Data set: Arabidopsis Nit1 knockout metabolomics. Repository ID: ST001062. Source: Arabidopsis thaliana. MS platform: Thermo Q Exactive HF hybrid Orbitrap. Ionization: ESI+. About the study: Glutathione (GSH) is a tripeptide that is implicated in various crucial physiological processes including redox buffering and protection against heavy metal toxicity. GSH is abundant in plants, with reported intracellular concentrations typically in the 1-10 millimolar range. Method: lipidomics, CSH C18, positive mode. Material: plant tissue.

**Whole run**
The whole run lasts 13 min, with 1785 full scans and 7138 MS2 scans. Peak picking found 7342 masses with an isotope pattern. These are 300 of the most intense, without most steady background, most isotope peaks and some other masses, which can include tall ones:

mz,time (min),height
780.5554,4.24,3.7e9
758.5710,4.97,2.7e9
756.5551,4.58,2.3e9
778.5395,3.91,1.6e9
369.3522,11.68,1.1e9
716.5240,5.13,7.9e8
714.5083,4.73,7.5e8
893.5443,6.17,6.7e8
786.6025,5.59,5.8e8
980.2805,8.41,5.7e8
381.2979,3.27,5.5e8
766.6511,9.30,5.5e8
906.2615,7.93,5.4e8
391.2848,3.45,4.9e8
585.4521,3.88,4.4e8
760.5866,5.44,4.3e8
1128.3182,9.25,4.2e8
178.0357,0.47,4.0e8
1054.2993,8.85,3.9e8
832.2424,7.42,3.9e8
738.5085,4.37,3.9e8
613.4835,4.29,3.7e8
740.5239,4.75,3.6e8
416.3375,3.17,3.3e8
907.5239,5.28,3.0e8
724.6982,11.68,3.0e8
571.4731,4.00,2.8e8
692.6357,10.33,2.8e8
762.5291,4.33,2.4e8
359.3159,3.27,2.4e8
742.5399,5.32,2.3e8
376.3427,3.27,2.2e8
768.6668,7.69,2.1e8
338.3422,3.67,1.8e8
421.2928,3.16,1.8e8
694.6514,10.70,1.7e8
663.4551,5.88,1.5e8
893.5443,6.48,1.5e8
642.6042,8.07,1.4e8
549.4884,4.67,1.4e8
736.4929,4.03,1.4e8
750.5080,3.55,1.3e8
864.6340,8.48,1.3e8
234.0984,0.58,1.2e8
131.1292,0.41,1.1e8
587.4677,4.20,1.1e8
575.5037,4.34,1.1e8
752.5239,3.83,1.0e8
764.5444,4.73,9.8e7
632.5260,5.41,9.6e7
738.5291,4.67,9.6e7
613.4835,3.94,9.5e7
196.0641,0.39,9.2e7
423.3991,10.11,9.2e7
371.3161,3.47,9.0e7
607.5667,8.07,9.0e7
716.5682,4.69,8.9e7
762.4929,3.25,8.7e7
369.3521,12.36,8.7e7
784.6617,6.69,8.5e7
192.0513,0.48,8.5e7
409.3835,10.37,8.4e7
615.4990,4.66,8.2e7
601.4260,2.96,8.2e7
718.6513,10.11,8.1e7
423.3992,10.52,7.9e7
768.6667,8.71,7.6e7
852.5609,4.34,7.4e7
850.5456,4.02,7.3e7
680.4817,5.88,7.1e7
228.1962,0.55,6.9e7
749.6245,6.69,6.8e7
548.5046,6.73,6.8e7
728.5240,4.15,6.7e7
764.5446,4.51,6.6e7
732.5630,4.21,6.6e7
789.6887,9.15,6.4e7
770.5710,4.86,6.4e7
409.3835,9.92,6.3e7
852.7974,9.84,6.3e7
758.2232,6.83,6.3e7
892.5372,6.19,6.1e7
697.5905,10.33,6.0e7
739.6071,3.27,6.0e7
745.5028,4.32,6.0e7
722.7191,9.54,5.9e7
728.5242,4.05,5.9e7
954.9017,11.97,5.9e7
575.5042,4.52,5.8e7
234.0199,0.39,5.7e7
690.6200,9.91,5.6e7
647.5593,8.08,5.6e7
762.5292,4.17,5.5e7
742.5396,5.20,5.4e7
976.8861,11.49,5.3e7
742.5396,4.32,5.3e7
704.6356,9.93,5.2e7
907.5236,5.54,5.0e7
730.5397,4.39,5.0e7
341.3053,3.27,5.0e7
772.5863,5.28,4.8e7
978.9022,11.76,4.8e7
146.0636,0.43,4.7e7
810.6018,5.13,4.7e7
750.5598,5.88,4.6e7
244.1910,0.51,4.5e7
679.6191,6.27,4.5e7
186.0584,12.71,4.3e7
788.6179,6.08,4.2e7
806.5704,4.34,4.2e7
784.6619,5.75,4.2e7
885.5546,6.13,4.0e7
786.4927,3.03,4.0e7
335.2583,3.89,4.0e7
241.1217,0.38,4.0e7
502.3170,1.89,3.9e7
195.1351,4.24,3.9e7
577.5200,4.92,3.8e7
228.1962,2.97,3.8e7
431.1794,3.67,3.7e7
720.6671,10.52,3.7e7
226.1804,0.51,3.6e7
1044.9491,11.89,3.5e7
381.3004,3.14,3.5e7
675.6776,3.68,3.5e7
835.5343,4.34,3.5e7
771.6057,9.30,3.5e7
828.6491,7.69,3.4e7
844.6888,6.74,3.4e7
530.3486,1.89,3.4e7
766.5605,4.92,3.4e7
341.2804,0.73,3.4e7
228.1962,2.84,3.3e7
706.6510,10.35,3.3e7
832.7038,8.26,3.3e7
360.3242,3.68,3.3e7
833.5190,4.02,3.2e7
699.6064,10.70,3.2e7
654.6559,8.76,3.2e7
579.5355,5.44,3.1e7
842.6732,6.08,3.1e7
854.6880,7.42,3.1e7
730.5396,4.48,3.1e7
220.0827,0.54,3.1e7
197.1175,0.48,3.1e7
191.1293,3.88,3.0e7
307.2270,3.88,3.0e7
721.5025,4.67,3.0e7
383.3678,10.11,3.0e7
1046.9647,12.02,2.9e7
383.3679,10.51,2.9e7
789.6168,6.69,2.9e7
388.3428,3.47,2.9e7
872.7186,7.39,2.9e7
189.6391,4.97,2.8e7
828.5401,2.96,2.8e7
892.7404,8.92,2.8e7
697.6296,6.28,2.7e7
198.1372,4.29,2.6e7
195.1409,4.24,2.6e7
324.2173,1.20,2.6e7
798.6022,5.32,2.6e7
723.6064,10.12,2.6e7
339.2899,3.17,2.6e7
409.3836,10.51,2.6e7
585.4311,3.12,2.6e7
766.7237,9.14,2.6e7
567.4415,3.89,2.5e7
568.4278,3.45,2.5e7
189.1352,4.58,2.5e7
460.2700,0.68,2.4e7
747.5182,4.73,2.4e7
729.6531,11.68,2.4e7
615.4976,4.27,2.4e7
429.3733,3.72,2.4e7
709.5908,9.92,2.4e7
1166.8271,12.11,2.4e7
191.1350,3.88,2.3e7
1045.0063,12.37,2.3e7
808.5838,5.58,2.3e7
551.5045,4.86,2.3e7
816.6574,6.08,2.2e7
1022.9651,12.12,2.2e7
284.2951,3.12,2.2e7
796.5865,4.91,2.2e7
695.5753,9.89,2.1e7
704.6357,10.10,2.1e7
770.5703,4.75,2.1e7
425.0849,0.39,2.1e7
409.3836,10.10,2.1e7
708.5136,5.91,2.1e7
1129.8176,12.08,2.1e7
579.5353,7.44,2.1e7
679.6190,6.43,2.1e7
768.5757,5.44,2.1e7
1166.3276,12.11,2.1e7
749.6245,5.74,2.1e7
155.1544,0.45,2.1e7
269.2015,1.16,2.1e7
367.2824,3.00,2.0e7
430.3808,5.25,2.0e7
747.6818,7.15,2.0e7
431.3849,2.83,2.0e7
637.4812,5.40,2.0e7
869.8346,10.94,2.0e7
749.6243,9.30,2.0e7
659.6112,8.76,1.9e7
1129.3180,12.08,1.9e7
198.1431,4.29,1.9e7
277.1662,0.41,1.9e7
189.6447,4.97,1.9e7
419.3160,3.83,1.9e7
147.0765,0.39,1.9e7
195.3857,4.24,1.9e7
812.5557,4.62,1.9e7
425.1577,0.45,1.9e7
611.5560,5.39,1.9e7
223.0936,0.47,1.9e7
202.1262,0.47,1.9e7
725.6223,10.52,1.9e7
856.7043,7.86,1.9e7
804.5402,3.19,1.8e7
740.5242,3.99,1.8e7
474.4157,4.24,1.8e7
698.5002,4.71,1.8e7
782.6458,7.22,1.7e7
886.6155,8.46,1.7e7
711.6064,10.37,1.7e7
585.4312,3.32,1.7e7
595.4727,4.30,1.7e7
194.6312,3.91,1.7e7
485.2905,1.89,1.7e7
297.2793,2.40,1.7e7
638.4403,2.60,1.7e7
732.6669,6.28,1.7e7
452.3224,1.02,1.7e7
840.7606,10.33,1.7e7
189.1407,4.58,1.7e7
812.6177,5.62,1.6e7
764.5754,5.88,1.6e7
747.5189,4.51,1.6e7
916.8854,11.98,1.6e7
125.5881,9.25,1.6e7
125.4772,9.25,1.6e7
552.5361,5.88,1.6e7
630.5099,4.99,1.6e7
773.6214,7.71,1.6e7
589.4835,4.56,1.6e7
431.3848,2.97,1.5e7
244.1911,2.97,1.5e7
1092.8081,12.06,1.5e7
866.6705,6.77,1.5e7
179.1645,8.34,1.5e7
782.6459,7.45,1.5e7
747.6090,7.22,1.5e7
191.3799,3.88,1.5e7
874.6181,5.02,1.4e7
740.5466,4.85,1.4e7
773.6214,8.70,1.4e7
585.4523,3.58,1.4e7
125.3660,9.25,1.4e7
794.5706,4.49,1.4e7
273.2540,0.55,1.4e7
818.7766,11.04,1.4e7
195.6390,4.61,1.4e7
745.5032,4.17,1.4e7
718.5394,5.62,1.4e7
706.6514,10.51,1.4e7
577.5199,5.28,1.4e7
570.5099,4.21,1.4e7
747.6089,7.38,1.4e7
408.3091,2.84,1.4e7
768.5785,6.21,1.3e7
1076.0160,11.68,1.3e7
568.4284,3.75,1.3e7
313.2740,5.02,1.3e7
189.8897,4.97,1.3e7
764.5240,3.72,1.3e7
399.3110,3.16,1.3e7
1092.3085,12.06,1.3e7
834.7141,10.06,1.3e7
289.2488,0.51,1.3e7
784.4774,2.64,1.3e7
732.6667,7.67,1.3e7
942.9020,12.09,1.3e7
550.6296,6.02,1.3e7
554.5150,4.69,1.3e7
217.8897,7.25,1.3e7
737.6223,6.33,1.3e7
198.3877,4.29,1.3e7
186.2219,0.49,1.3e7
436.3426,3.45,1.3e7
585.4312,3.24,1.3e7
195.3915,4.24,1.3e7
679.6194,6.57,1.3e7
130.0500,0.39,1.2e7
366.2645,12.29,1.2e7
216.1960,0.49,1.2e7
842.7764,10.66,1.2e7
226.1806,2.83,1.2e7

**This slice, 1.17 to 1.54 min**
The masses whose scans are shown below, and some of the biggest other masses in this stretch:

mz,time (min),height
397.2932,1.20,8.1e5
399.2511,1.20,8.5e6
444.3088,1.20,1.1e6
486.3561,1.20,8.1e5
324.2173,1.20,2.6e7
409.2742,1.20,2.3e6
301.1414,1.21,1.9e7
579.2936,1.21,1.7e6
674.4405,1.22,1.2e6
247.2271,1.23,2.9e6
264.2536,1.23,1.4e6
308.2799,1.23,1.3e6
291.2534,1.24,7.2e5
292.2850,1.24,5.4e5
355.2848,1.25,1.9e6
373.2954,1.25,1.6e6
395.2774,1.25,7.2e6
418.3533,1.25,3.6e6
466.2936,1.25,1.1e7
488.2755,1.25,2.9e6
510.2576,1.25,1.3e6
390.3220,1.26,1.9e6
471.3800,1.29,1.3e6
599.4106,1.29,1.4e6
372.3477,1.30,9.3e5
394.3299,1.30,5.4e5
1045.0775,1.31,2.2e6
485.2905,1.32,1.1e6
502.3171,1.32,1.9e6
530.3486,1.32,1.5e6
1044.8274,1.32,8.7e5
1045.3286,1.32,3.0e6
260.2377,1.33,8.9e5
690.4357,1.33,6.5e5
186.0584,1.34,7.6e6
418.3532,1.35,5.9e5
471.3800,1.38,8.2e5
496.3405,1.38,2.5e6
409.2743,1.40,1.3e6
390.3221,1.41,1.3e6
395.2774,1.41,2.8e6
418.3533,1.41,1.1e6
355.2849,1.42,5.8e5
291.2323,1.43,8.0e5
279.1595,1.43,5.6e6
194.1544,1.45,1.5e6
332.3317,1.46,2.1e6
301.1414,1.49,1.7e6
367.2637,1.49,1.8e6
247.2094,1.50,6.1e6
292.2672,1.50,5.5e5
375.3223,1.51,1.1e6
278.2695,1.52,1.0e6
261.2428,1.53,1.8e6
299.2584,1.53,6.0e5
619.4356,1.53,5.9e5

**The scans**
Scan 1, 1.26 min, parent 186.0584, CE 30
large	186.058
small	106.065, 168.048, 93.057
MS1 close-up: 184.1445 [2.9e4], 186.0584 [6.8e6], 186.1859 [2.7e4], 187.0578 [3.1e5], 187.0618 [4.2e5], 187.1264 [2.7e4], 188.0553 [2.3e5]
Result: Tentative composition C8H12NO2S+. The call may need more than this one scan. Confidence 0.73.
Fragment ions: m/z 93.057 C6H7N+• | m/z 106.065 C7H8N+ | m/z 168.048 C8H10NOS+ | m/z 186.058 C8H12NO2S+ (precursor)

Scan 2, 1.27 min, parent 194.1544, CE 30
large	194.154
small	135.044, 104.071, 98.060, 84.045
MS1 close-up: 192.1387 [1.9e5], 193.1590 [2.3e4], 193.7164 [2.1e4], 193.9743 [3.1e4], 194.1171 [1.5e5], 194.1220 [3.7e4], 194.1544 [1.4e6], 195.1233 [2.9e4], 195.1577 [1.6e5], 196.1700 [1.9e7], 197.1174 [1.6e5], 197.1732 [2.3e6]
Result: Tentative composition C12H20NO+. The call may need more than this one scan.

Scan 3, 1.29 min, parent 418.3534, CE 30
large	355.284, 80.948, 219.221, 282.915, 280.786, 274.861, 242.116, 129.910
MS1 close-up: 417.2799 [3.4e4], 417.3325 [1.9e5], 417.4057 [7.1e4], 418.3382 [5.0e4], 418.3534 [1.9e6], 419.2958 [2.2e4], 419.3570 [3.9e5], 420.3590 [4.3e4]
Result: Tentative composition C23H48NO5+. A better scan would help confirm this. Much of the strong signal is not assigned to this ion.

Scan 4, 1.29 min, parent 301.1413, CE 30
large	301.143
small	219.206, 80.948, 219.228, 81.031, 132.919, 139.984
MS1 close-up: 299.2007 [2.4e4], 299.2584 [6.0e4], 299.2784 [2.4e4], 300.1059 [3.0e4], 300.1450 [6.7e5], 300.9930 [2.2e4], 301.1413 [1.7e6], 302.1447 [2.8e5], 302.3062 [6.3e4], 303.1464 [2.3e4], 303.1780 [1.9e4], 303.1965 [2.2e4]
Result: The ion is C16H22NaO4+. This ion alone may not settle the call.

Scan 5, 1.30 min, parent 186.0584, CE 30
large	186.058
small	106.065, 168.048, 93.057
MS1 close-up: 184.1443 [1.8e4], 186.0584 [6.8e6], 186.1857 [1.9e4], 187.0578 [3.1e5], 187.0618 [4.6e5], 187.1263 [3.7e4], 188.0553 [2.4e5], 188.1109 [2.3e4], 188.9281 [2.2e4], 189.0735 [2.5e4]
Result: Tentative composition C8H12NO2S+. The call may need more than this one scan. Confidence 0.71.
Fragment ions: m/z 93.057 C6H7N+• | m/z 106.065 C7H8N+ | m/z 168.048 C8H10NOS+ | m/z 186.058 C8H12NO2S+ (precursor)

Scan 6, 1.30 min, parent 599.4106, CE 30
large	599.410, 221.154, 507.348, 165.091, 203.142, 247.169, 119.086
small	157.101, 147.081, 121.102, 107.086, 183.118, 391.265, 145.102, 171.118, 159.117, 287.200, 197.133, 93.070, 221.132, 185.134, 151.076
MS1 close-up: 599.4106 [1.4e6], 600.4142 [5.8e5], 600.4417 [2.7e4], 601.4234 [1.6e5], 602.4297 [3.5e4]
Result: Tentative composition C40H55O4+. Confidence 0.81.
Fragment ions: m/z 93.070 C7H9+ | m/z 107.086 C8H11+ | m/z 119.086 C9H11+ | m/z 145.102 C11H13+ | m/z 147.081 C10H11O+ | m/z 151.076 C9H11O2+ | m/z 157.101 C12H13+ | m/z 159.117 C12H15+ | m/z 165.091 C10H13O2+ | m/z 171.118 C13H15+ | m/z 183.118 C14H15+ | m/z 197.133 C15H17+ | m/z 221.132 C17H17+ | m/z 221.154 C14H21O2+ | m/z 247.169 C16H23O2+ | m/z 507.348 C33H47O4+ | m/z 599.410 C40H55O4+ (precursor)

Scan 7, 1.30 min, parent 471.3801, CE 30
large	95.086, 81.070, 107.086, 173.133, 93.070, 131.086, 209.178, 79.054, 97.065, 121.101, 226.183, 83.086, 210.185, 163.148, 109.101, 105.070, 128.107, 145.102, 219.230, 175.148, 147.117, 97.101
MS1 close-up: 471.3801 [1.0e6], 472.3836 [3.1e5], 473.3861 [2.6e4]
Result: Ranked ion formulas (unconfirmed): C26H51N2O5+ 0.86. Under C26H51N2O5+: assigned product ions: 210.185 C13H24NO+, 175.148 C13H19+, 173.133 C13H17+, 163.148 C12H19+, 147.117 C11H15+, 145.102 C11H13+, 131.086 C10H11+, 128.107 C7H14NO+, 109.101 C8H13+, 107.086 C8H11+, 105.070 C8H9+, 97.101 C7H13+, 97.065 C6H9O+, 95.086 C7H11+, 93.070 C7H9+, 83.086 C6H11+, 81.070 C6H9+, 79.054 C6H7+.

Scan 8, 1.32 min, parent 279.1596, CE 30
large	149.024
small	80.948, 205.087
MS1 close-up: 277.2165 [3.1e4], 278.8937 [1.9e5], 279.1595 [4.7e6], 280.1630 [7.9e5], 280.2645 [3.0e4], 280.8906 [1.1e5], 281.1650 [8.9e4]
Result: [M+H]+ of C16H22O4; a weak lead is Dibutyl phthalate, CCCCOC(=O)c1ccccc1C(=O)OCCCC or something close to it. Confidence 0.52. Class: Benzene and substituted derivatives.
Fragment ions: m/z 149.024 C8H5O3+
Structure candidates for C16H22O4 [M+H]+, most likely first: Dibutyl phthalate, CCCCOC(=O)c1ccccc1C(=O)OCCCC: 0.41 | Diisobutyl phthalate, CC(C)COC(=O)c1ccccc1C(=O)OCC(C)C: 0.04 | Octyl hydrogen phthalate, CCCCCCCCOC(=O)c1ccccc1C(=O)O: 0.04 | other: 0.51

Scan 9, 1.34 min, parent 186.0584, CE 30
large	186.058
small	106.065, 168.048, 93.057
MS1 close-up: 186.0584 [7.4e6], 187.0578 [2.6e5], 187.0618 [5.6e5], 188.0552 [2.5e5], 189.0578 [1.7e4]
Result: Tentative composition C8H12NO2S+. The call may need more than this one scan. Confidence 0.72.
Fragment ions: m/z 93.057 C6H7N+• | m/z 106.065 C7H8N+ | m/z 168.048 C8H10NOS+ | m/z 186.058 C8H12NO2S+ (precursor)

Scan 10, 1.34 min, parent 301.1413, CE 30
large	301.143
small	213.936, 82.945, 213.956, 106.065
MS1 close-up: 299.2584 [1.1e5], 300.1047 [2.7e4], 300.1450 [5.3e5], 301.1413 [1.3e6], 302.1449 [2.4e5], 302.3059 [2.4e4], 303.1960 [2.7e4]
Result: The ion is C16H22NaO4+. This ion alone may not settle the call.

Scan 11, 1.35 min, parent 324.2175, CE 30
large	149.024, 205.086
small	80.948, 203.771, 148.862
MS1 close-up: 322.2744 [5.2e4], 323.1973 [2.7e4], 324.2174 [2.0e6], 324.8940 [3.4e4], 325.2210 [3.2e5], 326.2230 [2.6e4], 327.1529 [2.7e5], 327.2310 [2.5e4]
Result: C18H30NO4+; most likely C18H26O4 as [M+NH4]+. No structure assigned. Confidence 0.98.
Fragment ions: m/z 149.024 C8H5O3+
Structure candidates for C18H26O4 [M+NH4]+, most likely first: 1-O-butyl 2-O-hexyl benzene-1,2-dicarboxylate, CCCCCCOC(=O)c1ccccc1C(=O)OCCCC: 0.12 | other: 0.88

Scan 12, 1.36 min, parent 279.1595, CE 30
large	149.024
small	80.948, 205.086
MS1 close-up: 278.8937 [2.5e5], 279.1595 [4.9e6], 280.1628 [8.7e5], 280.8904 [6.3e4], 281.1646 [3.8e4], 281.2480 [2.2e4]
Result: [M+H]+ of C16H22O4; a weak lead is Dibutyl phthalate, CCCCOC(=O)c1ccccc1C(=O)OCCCC or something close to it. Confidence 0.61. Class: Benzene and substituted derivatives.
Fragment ions: m/z 149.024 C8H5O3+
Structure candidates for C16H22O4 [M+H]+, most likely first: Dibutyl phthalate, CCCCOC(=O)c1ccccc1C(=O)OCCCC: 0.41 | Diisobutyl phthalate, CC(C)COC(=O)c1ccccc1C(=O)OCC(C)C: 0.04 | Octyl hydrogen phthalate, CCCCCCCCOC(=O)c1ccccc1C(=O)O: 0.04 | Butyl isobutyl phthalate, CCCCOC(=O)c1ccccc1C(=O)OCC(C)C: 0.03 | other: 0.48

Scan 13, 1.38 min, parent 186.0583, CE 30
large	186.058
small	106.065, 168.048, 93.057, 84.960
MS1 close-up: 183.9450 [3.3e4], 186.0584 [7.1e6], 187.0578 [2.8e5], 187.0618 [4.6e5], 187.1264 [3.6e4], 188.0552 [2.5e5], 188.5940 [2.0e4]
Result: Tentative composition C8H12NO2S+. The call may need more than this one scan. Confidence 0.54.
Fragment ions: m/z 93.057 C6H7N+• | m/z 106.065 C7H8N+ | m/z 168.048 C8H10NOS+ | m/z 186.058 C8H12NO2S+ (precursor)

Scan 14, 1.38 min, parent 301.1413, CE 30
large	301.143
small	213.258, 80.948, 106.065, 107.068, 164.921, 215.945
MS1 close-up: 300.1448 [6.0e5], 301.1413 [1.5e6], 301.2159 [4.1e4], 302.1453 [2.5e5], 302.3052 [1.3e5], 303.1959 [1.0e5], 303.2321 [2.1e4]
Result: The ion is C16H22NaO4+. This ion alone may not settle the call.

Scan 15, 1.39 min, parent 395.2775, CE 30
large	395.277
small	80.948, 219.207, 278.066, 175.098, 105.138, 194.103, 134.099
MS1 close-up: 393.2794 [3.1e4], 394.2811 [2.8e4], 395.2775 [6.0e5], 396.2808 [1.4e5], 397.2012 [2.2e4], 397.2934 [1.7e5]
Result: The ion is C21H40NaO5+. This ion alone may not settle the call.

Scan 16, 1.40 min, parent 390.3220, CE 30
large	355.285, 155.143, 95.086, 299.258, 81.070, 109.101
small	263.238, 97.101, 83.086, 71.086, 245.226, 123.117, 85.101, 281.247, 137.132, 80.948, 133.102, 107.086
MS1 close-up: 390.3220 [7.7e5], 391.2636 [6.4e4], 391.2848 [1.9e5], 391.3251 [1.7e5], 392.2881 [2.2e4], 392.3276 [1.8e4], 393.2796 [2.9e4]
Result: Likely the lipid MG 18:1;O (C21H40O5, [M+NH4]+). Confidence 0.72.
Fragment ions: m/z 71.086 C5H11+ | m/z 81.070 C6H9+ | m/z 83.086 C6H11+ | m/z 85.101 C6H13+ | m/z 95.086 C7H11+ | m/z 97.101 C7H13+ | m/z 109.101 C8H13+ | m/z 123.117 C9H15+ | m/z 155.143 C10H19O+ | m/z 245.226 C18H29+ | m/z 263.238 C18H31O+ | m/z 299.258 C18H35O3+ | m/z 355.285 C21H39O4+

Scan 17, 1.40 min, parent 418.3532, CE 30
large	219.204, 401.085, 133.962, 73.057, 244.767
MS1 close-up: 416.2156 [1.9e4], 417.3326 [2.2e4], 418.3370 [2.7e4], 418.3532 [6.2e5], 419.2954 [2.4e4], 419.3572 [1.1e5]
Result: Tentative composition C23H48NO5+. A better scan would help confirm this. Much of the strong signal is not assigned to this ion.

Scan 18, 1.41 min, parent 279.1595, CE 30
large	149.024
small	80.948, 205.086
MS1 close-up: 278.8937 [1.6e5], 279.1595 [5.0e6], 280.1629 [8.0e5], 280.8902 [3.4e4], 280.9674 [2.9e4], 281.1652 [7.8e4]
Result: [M+H]+ of C16H22O4; a weak lead is Dibutyl phthalate, CCCCOC(=O)c1ccccc1C(=O)OCCCC or something close to it. Confidence 0.52. Class: Benzene and substituted derivatives.
Fragment ions: m/z 149.024 C8H5O3+
Structure candidates for C16H22O4 [M+H]+, most likely first: Dibutyl phthalate, CCCCOC(=O)c1ccccc1C(=O)OCCCC: 0.41 | Diisobutyl phthalate, CC(C)COC(=O)c1ccccc1C(=O)OCC(C)C: 0.04 | Octyl hydrogen phthalate, CCCCCCCCOC(=O)c1ccccc1C(=O)O: 0.04 | other: 0.51

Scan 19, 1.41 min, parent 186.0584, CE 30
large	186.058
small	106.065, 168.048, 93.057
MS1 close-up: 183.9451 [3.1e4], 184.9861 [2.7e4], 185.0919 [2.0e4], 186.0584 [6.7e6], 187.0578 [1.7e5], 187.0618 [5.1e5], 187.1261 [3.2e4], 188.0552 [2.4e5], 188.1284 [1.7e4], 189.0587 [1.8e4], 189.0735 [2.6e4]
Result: Tentative composition C8H12NO2S+. The call may need more than this one scan. Confidence 0.72.
Fragment ions: m/z 93.057 C6H7N+• | m/z 106.065 C7H8N+ | m/z 168.048 C8H10NOS+ | m/z 186.058 C8H12NO2S+ (precursor)

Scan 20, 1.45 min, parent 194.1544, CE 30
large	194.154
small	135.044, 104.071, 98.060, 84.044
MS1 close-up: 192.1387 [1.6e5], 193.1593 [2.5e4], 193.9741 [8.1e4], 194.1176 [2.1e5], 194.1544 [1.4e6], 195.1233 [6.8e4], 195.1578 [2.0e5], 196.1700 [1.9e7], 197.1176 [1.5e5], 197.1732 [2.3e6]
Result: Tentative composition C12H20NO+. The call may need more than this one scan.

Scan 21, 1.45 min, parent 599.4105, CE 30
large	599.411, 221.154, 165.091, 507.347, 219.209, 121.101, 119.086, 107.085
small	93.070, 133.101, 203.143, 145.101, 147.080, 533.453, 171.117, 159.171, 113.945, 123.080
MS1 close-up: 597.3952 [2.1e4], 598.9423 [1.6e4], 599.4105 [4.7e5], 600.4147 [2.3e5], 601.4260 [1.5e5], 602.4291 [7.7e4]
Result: Tentative composition C40H55O4+. A better scan would help confirm this. Confidence 0.79.
Fragment ions: m/z 93.070 C7H9+ | m/z 107.085 C8H11+ | m/z 119.086 C9H11+ | m/z 123.080 C8H11O+ | m/z 133.101 C10H13+ | m/z 145.101 C11H13+ | m/z 147.080 C10H11O+ | m/z 165.091 C10H13O2+ | m/z 171.117 C13H15+ | m/z 203.143 C14H19O+ | m/z 221.154 C14H21O2+ | m/z 507.347 C33H47O4+ | m/z 599.411 C40H55O4+ (precursor)

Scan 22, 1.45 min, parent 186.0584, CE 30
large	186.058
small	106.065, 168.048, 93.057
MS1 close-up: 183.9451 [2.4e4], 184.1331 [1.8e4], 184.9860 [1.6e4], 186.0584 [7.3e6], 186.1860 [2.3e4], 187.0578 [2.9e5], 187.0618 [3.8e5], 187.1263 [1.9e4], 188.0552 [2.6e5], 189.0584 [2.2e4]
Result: Tentative composition C8H12NO2S+. The call may need more than this one scan. Confidence 0.82.
Fragment ions: m/z 93.057 C6H7N+• | m/z 106.065 C7H8N+ | m/z 168.048 C8H10NOS+ | m/z 186.058 C8H12NO2S+ (precursor)

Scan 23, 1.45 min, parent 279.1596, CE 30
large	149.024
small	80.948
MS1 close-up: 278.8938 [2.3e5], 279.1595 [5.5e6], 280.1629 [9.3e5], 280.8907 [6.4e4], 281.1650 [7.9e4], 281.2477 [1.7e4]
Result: [M+H]+ of C16H22O4; a weak lead is Dibutyl phthalate, CCCCOC(=O)c1ccccc1C(=O)OCCCC or something close to it. Confidence 0.61. Class: Benzene and substituted derivatives.
Fragment ions: m/z 149.024 C8H5O3+
Structure candidates for C16H22O4 [M+H]+, most likely first: Dibutyl phthalate, CCCCOC(=O)c1ccccc1C(=O)OCCCC: 0.41 | Diisobutyl phthalate, CC(C)COC(=O)c1ccccc1C(=O)OCC(C)C: 0.04 | Octyl hydrogen phthalate, CCCCCCCCOC(=O)c1ccccc1C(=O)O: 0.04 | other: 0.51

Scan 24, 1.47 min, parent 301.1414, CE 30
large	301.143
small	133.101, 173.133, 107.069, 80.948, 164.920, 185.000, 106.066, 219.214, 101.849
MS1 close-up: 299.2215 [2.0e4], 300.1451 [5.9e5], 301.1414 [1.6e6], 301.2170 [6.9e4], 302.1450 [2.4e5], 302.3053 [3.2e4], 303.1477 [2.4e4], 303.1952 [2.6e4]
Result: The ion is C16H22NaO4+. This ion alone may not settle the call.

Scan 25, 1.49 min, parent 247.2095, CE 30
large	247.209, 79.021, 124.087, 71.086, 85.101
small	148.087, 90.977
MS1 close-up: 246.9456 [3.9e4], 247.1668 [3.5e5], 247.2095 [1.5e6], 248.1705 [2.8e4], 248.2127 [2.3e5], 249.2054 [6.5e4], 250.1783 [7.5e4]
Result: Low-mass fragments fit 85.101 C6H13+, 71.086 C5H11+.

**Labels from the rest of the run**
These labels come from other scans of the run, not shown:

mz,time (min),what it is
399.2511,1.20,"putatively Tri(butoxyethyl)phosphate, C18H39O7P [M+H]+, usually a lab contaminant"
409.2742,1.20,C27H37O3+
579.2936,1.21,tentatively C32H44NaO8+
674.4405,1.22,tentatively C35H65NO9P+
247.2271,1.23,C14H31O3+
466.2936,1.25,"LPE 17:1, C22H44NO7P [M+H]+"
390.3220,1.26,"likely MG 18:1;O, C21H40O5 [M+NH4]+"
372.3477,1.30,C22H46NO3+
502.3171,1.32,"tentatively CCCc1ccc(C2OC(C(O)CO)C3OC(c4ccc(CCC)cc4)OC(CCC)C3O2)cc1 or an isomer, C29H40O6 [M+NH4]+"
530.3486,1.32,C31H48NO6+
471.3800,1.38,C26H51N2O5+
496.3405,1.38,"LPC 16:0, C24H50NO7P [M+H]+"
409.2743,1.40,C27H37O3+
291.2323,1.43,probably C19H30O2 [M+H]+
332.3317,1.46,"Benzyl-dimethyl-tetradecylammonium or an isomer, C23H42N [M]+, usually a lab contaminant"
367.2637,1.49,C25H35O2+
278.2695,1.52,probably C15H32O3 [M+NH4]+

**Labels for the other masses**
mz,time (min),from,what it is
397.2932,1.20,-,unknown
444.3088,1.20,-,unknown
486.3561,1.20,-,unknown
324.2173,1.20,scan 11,probably C18H26O4 [M+NH4]+
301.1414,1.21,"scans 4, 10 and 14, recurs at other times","probably C16H22NaO4+ (perhaps background, or a peak's tail)"
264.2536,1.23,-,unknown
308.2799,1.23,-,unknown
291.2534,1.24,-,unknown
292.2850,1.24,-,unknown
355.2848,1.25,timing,probably [M+H-H2O]+ of the molecule that gives 390.3220 (likely MG 18:1;O)
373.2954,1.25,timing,probably [M+H]+ of the molecule that gives 390.3220 (likely MG 18:1;O)
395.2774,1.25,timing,probably [M+Na]+ of the molecule that gives 390.3220 (likely MG 18:1;O)
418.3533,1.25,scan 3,tentatively C23H48NO5+ (the spectrum may be mixed)
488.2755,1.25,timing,probably [M+Na]+ of the molecule that gives 466.2936 (LPE 17:1)
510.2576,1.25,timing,probably [M+2Na-H]+ of the molecule that gives 466.2936 (LPE 17:1)
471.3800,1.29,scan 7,unknown
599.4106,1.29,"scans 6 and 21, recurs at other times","tentatively C40H55O4+ (perhaps background, or a peak's tail)"
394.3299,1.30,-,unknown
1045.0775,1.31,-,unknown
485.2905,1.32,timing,probably [M+H]+ of the molecule that gives 502.3171 (C29H40O6)
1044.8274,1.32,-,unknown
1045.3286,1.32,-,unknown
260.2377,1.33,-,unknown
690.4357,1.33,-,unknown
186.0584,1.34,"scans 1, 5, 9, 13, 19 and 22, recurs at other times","tentatively C8H12NO2S+ (perhaps background, or a peak's tail)"
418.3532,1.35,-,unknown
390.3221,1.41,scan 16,"likely MG 18:1;O, C21H40O5 [M+NH4]+"
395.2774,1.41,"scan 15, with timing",probably [M+Na]+ of the molecule that gives 390.3221 (likely MG 18:1;O)
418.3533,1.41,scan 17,tentatively C23H48NO5+ (the spectrum may be mixed)
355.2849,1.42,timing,probably [M+H-H2O]+ of the molecule that gives 390.3221 (likely MG 18:1;O)
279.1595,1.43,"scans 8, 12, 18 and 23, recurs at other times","tentatively Dibutyl phthalate or an isomer, C16H22O4 [M+H]+, usually a lab contaminant (perhaps background, or a peak's tail)"
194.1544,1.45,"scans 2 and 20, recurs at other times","tentatively C12H20NO+ (perhaps background, or a peak's tail)"
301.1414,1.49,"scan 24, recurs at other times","probably C16H22NaO4+ (perhaps background, or a peak's tail)"
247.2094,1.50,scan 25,unknown
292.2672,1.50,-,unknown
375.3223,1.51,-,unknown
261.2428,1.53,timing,probably [M+H]+ of the molecule that gives 278.2695 (C15H32O3)
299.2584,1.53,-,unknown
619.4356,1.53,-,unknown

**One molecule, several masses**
- At 1.25 min, 3 masses probably come from one molecule, LPE 17:1 (C22H44NO7P): 466.2936 [M+H]+, 488.2755 [M+Na]+ and 510.2576 [M+2Na-H]+.
- At 1.26 min, 4 masses probably come from one molecule, likely MG 18:1;O (C21H40O5): 390.3220 [M+NH4]+, 373.2954 [M+H]+, 395.2774 [M+Na]+ and 355.2848 [M+H-H2O]+.
- At 1.32 min, 2 masses probably come from one molecule, tentatively CCCc1ccc(C2OC(C(O)CO)C3OC(c4ccc(CCC)cc4)OC(CCC)C3O2)cc1 or an isomer (C29H40O6): 502.3171 [M+NH4]+ and 485.2905 [M+H]+.
- At 1.41 min, 3 masses probably come from one molecule, likely MG 18:1;O (C21H40O5): 390.3221 [M+NH4]+, 395.2774 [M+Na]+ and 355.2849 [M+H-H2O]+.
- At 1.52 min, 2 masses probably come from one molecule, C15H32O3: 278.2695 [M+NH4]+ and 261.2428 [M+H]+.